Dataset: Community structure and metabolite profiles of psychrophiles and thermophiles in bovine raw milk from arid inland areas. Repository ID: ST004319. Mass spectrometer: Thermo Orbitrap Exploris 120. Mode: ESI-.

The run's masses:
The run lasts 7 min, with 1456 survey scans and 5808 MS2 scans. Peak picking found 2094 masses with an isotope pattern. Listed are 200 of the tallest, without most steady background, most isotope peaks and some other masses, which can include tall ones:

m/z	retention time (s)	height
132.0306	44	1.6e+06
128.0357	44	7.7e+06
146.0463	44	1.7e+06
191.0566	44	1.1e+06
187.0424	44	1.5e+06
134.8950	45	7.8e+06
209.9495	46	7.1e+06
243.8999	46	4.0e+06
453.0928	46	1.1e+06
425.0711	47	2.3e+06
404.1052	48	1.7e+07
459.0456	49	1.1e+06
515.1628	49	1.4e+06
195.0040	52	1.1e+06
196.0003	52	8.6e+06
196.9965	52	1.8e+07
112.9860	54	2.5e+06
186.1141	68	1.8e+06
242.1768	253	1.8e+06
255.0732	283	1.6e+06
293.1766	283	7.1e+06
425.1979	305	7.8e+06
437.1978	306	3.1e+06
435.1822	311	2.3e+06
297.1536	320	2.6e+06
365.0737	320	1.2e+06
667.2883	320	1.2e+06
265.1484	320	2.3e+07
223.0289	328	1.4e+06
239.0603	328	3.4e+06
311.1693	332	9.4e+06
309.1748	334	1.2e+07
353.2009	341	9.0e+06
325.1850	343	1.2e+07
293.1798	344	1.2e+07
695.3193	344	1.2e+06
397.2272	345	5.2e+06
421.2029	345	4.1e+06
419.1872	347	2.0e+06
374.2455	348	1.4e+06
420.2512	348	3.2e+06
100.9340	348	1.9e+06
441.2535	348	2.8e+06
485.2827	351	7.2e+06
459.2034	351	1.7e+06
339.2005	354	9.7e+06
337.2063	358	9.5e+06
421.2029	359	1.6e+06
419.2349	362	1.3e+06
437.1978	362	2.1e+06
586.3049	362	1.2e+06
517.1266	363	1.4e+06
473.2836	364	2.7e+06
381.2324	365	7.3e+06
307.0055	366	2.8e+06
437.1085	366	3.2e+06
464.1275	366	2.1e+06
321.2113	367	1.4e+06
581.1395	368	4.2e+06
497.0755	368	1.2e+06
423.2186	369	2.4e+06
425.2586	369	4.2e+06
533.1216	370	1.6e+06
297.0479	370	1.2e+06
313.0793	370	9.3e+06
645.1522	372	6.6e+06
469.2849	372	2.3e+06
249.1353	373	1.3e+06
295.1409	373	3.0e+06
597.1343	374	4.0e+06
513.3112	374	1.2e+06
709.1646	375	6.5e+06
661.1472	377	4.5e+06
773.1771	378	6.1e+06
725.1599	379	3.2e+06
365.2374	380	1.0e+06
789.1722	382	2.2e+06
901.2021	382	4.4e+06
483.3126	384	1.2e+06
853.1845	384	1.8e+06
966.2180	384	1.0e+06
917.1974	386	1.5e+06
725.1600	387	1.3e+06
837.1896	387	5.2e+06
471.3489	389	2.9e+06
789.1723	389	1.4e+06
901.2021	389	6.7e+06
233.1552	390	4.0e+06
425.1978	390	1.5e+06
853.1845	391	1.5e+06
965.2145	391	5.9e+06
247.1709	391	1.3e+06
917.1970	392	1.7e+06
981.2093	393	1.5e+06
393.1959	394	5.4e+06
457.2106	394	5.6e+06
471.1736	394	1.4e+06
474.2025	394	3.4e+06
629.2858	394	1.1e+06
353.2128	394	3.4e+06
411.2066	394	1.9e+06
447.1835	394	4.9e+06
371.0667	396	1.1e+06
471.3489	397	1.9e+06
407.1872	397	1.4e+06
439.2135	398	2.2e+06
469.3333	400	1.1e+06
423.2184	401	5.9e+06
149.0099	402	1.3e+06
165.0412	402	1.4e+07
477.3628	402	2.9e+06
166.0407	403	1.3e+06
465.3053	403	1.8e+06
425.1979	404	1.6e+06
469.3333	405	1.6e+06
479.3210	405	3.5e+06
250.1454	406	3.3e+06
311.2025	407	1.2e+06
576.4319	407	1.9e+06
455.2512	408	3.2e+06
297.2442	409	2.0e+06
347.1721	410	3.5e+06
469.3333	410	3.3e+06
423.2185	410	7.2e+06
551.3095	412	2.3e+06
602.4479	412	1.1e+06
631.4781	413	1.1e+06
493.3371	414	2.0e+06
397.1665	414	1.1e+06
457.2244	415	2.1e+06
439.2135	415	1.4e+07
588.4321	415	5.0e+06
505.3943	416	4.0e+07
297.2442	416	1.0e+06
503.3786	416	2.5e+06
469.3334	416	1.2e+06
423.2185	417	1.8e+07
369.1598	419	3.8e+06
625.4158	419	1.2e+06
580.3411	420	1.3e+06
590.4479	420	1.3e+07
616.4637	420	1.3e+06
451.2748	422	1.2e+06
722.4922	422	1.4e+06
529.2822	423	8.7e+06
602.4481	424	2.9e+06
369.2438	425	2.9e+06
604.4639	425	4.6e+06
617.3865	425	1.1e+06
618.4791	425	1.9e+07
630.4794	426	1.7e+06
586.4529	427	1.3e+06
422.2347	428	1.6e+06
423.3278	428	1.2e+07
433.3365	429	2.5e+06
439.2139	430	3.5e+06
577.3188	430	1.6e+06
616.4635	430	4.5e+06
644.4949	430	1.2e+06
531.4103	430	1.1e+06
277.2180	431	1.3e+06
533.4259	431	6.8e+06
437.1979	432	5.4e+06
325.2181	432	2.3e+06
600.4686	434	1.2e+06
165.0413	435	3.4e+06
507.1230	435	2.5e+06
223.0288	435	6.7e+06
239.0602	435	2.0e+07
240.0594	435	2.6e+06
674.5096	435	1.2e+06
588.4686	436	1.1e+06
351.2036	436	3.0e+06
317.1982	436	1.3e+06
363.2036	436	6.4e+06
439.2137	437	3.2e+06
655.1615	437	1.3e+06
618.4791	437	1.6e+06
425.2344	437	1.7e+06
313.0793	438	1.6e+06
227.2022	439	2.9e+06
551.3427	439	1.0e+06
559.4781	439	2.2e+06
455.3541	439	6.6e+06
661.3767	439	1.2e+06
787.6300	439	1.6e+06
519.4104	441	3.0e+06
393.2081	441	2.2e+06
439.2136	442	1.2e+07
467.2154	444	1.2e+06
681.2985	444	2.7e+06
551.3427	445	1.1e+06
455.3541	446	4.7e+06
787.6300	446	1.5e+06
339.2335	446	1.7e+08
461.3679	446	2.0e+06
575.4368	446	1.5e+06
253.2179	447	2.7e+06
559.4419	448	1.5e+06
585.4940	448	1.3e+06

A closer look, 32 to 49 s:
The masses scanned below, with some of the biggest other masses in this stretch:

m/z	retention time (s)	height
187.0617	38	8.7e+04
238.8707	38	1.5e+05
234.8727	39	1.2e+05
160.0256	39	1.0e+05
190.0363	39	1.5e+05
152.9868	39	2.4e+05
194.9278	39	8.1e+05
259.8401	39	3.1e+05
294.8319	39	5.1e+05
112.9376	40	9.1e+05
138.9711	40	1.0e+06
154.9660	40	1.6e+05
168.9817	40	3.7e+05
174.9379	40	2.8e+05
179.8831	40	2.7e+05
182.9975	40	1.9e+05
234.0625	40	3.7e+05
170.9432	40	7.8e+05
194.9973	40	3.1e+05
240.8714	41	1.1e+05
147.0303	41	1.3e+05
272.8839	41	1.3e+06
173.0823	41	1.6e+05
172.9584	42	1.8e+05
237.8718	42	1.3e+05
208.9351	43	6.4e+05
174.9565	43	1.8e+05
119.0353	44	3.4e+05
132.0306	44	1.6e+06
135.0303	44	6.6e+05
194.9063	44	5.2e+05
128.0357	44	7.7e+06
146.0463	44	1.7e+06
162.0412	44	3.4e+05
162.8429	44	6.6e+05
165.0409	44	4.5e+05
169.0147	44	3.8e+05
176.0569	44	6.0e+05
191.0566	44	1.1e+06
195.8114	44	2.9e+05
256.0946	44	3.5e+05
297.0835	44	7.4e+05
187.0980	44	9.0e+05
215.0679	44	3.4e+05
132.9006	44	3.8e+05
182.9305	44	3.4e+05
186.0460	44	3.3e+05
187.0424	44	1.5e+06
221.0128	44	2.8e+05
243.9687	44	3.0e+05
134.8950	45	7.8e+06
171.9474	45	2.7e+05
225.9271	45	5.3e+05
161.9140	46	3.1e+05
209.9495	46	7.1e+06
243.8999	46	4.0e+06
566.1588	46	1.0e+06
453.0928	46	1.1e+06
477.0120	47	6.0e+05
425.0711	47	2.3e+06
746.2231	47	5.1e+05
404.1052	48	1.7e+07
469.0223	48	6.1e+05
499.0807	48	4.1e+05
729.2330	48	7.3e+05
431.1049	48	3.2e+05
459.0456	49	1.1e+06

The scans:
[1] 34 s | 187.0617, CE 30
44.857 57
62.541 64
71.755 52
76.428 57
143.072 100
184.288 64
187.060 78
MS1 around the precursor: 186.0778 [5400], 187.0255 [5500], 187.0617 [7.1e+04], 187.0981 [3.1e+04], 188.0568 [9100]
Ion formula C8H11O5-; adduct and structure open. A better scan would help confirm this. Much of the strong signal is not assigned to this ion.

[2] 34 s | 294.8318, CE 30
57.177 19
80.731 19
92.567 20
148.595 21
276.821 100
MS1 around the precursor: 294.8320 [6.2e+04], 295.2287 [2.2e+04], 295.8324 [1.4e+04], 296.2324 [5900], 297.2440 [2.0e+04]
Reads as inorganic or metal-containing ion. A better scan would help confirm this. Confidence 0.78.

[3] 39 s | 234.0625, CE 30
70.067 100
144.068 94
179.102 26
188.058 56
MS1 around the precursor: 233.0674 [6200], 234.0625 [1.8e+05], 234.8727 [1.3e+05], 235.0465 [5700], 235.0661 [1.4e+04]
Ion formula C8H12NO7-; adduct and structure open. Confidence 0.99.
Peaks:
- 188.058 C7H10NO5- (CH2O2 lost)
- 144.068 C6H10NO3- (C2H2O4 lost)
- 70.067 C4H8N-

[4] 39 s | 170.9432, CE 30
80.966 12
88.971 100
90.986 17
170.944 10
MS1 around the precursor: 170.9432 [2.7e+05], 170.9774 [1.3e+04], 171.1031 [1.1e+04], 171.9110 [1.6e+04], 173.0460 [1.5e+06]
C2H3O5S2-; most likely C2H4O5S2 as [M-H]-. No structure assigned. Confidence 0.99.
Chance of each structure for C2H4O5S2 [M-H]-:
- 2-sulfosulfanylacetic acid, O=C(O)CSS(=O)(=O)O: 14%
- O=C(S)C(O)S(=O)(=O)O (in silico): 13%
- 2-sulfanyl-2-sulfoacetic acid, O=C(O)C(S)S(=O)(=O)O: 7%
- other: 66%
Peaks:
- 170.944 precursor
- 90.986 C2H3O2S- (SO3 lost)
- 88.971 C2HO2S- (H2O3S lost)
- 80.966 HO3S- (C2H2O2S lost)

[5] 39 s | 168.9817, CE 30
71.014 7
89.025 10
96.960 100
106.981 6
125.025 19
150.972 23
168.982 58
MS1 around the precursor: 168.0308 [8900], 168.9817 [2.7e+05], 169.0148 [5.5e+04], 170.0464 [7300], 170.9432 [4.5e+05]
C3H5O6S-; most likely C3H6O6S as [M-H]-. No structure assigned. Confidence 0.99. Likely class: Organic sulfuric acids and derivatives.
Chance of each structure for C3H6O6S [M-H]-:
- 2-O-sulfolactic acid, CC(OS(=O)(=O)O)C(=O)O: 34%
- Glycerone sulfate, O=C(CO)COS(=O)(=O)O: 4%
- (1-hydroxy-3-oxopropan-2-yl) hydrogen sulfate, O=CC(CO)OS(=O)(=O)O: 4%
- other: 58%
Peaks:
- 168.982 precursor
- 150.972 C3H3O5S- (H2O lost)
- 106.981 C2H3O3S- (CH2O3 lost)
- 96.960 HO4S- (C3H4O2 lost)
- 89.025 C3H5O3- (SO3 lost)
- 71.014 C3H3O2- (H2O4S lost)

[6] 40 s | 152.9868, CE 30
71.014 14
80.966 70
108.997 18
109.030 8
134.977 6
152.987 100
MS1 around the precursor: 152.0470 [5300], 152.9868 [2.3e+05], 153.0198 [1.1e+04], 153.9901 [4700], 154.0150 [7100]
Ion formula C3H5O5S-; adduct and structure open. Confidence 1.00. Likely class: Organic sulfonic acids and derivatives.
Peaks:
- 152.987 precursor
- 108.997 C2H5O3S- (CO2 lost)
- 80.966 HO3S- (C3H4O2 lost)
- 71.014 C3H3O2- (H2O3S lost)

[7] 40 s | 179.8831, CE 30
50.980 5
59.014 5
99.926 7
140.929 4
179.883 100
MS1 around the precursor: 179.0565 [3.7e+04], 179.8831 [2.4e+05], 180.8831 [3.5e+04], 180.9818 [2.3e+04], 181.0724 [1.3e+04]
Reads as inorganic or metal-containing ion. Confidence 0.65.

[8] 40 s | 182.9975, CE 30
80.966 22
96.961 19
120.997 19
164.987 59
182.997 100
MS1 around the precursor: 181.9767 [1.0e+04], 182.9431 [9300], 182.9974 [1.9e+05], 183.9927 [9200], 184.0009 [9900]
C4H7O6S-; most likely C4H8O6S as [M-H]-. No structure assigned. Confidence 0.85.
Chance of each structure for C4H8O6S [M-H]-:
- 2,4-dihydroxy-3-oxobutane-1-sulfonic acid, O=C(CO)C(O)CS(=O)(=O)O: 10%
- 2-hydroxy-3-sulfobutanoic acid, CC(C(O)C(=O)O)S(=O)(=O)O (in silico): 7%
- CC=C(OS(O)(O)O)C(=O)O: 6%
- 1,1,4-trihydroxybut-1-ene-2-sulfonic acid, O=S(=O)(O)C(CCO)=C(O)O: 4%
- other: 73%
Peaks:
- 182.997 precursor
- 164.987 C4H5O5S- (H2O lost)
- 120.997 C3H5O3S- (CH2O3 lost)
- 96.961 HO4S- (C4H6O2 lost)
- 80.966 HO3S-

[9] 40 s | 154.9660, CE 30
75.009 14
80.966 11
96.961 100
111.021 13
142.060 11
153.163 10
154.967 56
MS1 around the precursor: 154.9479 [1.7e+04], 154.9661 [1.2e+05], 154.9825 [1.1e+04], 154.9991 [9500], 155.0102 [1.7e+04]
C2H3O6S-; most likely C2H4O6S as [M-H]-. No structure assigned. Confidence 0.87.
Chance of each structure for C2H4O6S [M-H]-:
- 2-(sulfooxy)acetic acid, O=C(O)COS(=O)(=O)O: 20%
- sulfo ethaneperoxoate, CC(=O)OOS(=O)(=O)O: 15%
- sulfo 2-hydroxyacetate, O=C(CO)OS(=O)(=O)O (in silico): 3%
- other: 62%
Peaks:
- 154.967 precursor
- 96.961 HO4S- (C2H2O2 lost)
- 80.966 HO3S- (C2H2O3 lost)
- 75.009 C2H3O3- (SO3 lost)

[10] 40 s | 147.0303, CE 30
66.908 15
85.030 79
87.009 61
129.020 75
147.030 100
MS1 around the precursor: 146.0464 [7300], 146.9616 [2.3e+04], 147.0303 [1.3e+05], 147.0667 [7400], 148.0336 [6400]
Ion formula C5H7O5-; adduct and structure open. A better scan would help confirm this. Confidence 0.98.
Peaks:
- 147.030 precursor
- 129.020 C5H5O4- (H2O lost)
- 87.009 C3H3O3- (C2H4O2 lost)
- 85.030 C4H5O2- (CH2O3 lost)

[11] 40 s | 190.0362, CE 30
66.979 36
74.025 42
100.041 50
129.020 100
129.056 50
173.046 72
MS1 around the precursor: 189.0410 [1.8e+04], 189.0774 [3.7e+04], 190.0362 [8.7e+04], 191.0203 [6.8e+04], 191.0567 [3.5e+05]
Tentative composition C6H8NO6-. Confidence 0.85.
Chance of each structure for C6H9NO6 [M-H]-:
- 2-[(2-hydroxyacetyl)amino]butanedioic acid, O=C(O)CC(NC(=O)CO)C(=O)O: 10%
- O=C(O)CNC(=O)C(=O)CC(O)O (in silico): 5%
- CC(O)(C(=O)O)C(=O)NCC(=O)O (in silico): 3%
- other: 82%
Peaks:
- 129.020 C5H5O4- (CH3NO2 lost)
- 100.041 C4H6NO2- (C2H2O4 lost)
- 74.025 C2H4NO2-

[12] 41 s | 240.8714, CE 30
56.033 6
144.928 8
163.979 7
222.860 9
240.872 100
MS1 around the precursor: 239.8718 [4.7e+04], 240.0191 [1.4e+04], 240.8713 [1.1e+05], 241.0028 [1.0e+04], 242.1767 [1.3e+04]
Reads as inorganic or metal-containing ion. Confidence 0.65.

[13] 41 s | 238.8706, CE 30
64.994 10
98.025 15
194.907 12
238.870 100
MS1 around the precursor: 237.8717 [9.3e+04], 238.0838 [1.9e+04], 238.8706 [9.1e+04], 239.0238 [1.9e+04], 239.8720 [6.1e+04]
Reads as inorganic or metal-containing ion. A better scan would help confirm this. Confidence 0.78.

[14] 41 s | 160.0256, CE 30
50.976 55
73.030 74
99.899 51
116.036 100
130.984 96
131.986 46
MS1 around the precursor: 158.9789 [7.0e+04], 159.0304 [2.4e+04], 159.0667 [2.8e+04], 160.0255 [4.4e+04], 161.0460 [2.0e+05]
Ion formula C5H6NO5-; adduct and structure open. Much of the strong signal is not assigned to this ion.

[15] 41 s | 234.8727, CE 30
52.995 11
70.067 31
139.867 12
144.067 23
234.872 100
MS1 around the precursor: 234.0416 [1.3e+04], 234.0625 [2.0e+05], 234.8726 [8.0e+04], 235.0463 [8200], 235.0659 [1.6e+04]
Reads as inorganic or metal-containing ion. A better scan would help confirm this. Confidence 0.78.

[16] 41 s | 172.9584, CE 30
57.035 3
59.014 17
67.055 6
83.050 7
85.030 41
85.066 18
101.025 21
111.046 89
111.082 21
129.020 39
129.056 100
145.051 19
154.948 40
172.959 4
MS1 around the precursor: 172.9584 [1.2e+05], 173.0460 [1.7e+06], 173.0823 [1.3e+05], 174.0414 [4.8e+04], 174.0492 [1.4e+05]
Neutral losses: H2O to 154.948. Formula: undetermined. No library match. The spectrum may be mixed.

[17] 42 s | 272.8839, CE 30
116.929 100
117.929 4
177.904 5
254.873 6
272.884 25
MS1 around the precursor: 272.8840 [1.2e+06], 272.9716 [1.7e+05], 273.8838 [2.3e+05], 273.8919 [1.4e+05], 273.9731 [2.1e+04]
Reads as inorganic or metal-containing ion. Confidence 0.80.

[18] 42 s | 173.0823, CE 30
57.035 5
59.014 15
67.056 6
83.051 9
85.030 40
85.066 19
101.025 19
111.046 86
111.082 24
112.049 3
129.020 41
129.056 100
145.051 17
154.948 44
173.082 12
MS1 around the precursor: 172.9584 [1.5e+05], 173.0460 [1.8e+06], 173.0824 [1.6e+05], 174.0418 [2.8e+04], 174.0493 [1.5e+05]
C8H13O4-; most likely C8H14O4 as [M-H]-. No structure assigned. Confidence 0.95.
Peaks:
- 173.082 precursor
- 145.051 C6H9O4- (C2H4 lost)
- 129.056 C6H9O3- (C2H4O lost)
- 129.020 C5H5O4- (C3H8 lost)
- 111.082 C7H11O- (CH2O3 lost)
- 111.046 C6H7O2- (C2H6O2 lost)
- 101.025 C4H5O3- (C4H8O lost)
- 85.066 C5H9O- (C3H4O3 lost)
- 85.030 C4H5O2- (C4H8O2 lost)
- 83.051 C5H7O- (C3H6O3 lost)
- 67.056 C5H7-
- 59.014 C2H3O2-
- 57.035 C3H5O-

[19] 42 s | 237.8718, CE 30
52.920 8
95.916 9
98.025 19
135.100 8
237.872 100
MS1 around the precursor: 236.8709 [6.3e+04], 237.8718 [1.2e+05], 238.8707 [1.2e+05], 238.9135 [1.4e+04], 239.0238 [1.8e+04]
Reads as inorganic or metal-containing ion. A better scan would help confirm this. Confidence 0.78.

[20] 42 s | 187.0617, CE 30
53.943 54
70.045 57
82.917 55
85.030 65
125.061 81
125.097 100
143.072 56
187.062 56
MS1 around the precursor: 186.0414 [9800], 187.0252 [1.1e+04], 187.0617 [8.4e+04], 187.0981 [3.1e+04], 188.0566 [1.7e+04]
Ion formula C8H11O5-; adduct and structure open. A better scan would help confirm this. Much of the strong signal is not assigned to this ion.

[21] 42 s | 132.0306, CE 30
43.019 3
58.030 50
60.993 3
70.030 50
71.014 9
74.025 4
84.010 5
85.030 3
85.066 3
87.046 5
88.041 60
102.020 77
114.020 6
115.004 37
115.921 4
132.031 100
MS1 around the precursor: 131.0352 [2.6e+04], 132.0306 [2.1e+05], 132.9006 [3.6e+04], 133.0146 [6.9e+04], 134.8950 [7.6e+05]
Ion formula C4H6NO4-; adduct and structure open. Confidence 1.00.
Peaks:
- 132.031 precursor
- 115.004 C4H3O4- (NH3 lost)
- 114.020 C4H4NO3- (H2O lost)
- 102.020 C3H4NO3- (CH2O lost)
- 88.041 C3H6NO2- (CO2 lost)
- 84.010 C3H2NO2- (CH4O2 lost)
- 74.025 C2H4NO2- (C2H2O2 lost)
- 71.014 C3H3O2- (CH3NO2 lost)
- 70.030 C3H4NO- (CH2O3 lost)
- 60.993 CHO3- (C3H5NO lost)
- 58.030 C2H4NO- (C2H2O3 lost)

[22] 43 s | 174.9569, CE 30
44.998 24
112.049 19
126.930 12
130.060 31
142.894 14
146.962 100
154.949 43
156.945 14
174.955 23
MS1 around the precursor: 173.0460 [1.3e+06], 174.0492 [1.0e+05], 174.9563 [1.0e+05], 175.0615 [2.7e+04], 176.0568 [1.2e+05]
Tentative composition CH5O6P2-. A better scan would help confirm this.

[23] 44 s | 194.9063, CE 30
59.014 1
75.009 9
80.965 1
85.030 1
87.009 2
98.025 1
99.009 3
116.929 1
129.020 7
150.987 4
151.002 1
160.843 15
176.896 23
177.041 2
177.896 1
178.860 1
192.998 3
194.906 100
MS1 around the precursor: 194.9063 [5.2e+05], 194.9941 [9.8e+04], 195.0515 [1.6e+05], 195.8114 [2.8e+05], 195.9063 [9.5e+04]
Reads as inorganic or metal-containing ion. A better scan would help confirm this. Confidence 0.78.

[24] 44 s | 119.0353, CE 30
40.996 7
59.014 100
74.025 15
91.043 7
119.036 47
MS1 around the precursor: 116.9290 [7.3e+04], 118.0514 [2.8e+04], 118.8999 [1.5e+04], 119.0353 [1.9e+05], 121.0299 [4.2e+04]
Ion formula C4H7O4-; adduct and structure open. Confidence 1.00.
Peaks:
- 119.036 precursor
- 59.014 C2H3O2- (C2H4O2 lost)

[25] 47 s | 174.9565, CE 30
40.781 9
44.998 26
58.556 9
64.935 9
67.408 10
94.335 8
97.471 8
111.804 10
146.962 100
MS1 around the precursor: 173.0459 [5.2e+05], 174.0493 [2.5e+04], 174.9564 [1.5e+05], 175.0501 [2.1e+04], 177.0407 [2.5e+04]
Tentative composition CH5O6P2-. A better scan would help confirm this. Confidence 0.68.
Chance of each structure for CH6O6P2 [M-H]-:
- Medronic acid, O=P(O)(O)CP(=O)(O)O: 32%
- other: 68%
Peaks:
- 146.962 H5O5P2- (CO lost)
- 44.998 CHO2-

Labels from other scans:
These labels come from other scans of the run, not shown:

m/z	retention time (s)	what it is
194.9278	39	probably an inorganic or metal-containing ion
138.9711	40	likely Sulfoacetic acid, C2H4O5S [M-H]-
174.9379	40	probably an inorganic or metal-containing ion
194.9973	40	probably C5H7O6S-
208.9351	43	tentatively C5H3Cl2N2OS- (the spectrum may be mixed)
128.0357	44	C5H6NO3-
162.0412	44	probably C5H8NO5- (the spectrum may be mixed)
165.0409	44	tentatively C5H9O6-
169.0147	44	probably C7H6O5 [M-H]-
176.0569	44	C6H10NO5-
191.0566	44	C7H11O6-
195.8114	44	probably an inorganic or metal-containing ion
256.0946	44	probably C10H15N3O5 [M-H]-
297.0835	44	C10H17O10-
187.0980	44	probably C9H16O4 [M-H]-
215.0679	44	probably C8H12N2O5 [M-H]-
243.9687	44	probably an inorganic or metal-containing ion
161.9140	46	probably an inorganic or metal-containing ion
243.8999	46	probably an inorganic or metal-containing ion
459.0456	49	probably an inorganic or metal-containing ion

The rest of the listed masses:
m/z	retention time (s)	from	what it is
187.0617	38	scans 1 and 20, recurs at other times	probably C8H11O5- (the spectrum may be mixed) (perhaps background, or a peak's tail)
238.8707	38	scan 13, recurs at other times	probably an inorganic or metal-containing ion (perhaps background, or a peak's tail)
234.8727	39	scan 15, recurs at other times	probably an inorganic or metal-containing ion (perhaps background, or a peak's tail)
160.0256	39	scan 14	probably C5H6NO5- (the spectrum may be mixed)
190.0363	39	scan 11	tentatively C6H8NO6-
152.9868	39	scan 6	C3H5O5S-
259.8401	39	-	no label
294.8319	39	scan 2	probably an inorganic or metal-containing ion
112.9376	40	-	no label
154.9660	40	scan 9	probably C2H4O6S [M-H]-
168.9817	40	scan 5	probably C3H6O6S [M-H]-
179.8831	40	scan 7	probably an inorganic or metal-containing ion
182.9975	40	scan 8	probably C4H8O6S [M-H]-
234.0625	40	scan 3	C8H12NO7-
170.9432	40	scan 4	probably C2H4O5S2 [M-H]-
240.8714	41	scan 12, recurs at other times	probably an inorganic or metal-containing ion (perhaps background, or a peak's tail)
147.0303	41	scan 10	probably C5H7O5-
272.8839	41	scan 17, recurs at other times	probably an inorganic or metal-containing ion (perhaps background, or a peak's tail)
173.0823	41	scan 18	probably C8H14O4 [M-H]-
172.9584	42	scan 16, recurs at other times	no label (perhaps background, or a peak's tail)
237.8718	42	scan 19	probably an inorganic or metal-containing ion
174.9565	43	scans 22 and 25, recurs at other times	tentatively CH5O6P2- (perhaps background, or a peak's tail)
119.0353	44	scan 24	C4H7O4-
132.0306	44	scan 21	C4H6NO4-
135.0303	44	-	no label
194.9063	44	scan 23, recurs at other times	probably an inorganic or metal-containing ion (perhaps background, or a peak's tail)
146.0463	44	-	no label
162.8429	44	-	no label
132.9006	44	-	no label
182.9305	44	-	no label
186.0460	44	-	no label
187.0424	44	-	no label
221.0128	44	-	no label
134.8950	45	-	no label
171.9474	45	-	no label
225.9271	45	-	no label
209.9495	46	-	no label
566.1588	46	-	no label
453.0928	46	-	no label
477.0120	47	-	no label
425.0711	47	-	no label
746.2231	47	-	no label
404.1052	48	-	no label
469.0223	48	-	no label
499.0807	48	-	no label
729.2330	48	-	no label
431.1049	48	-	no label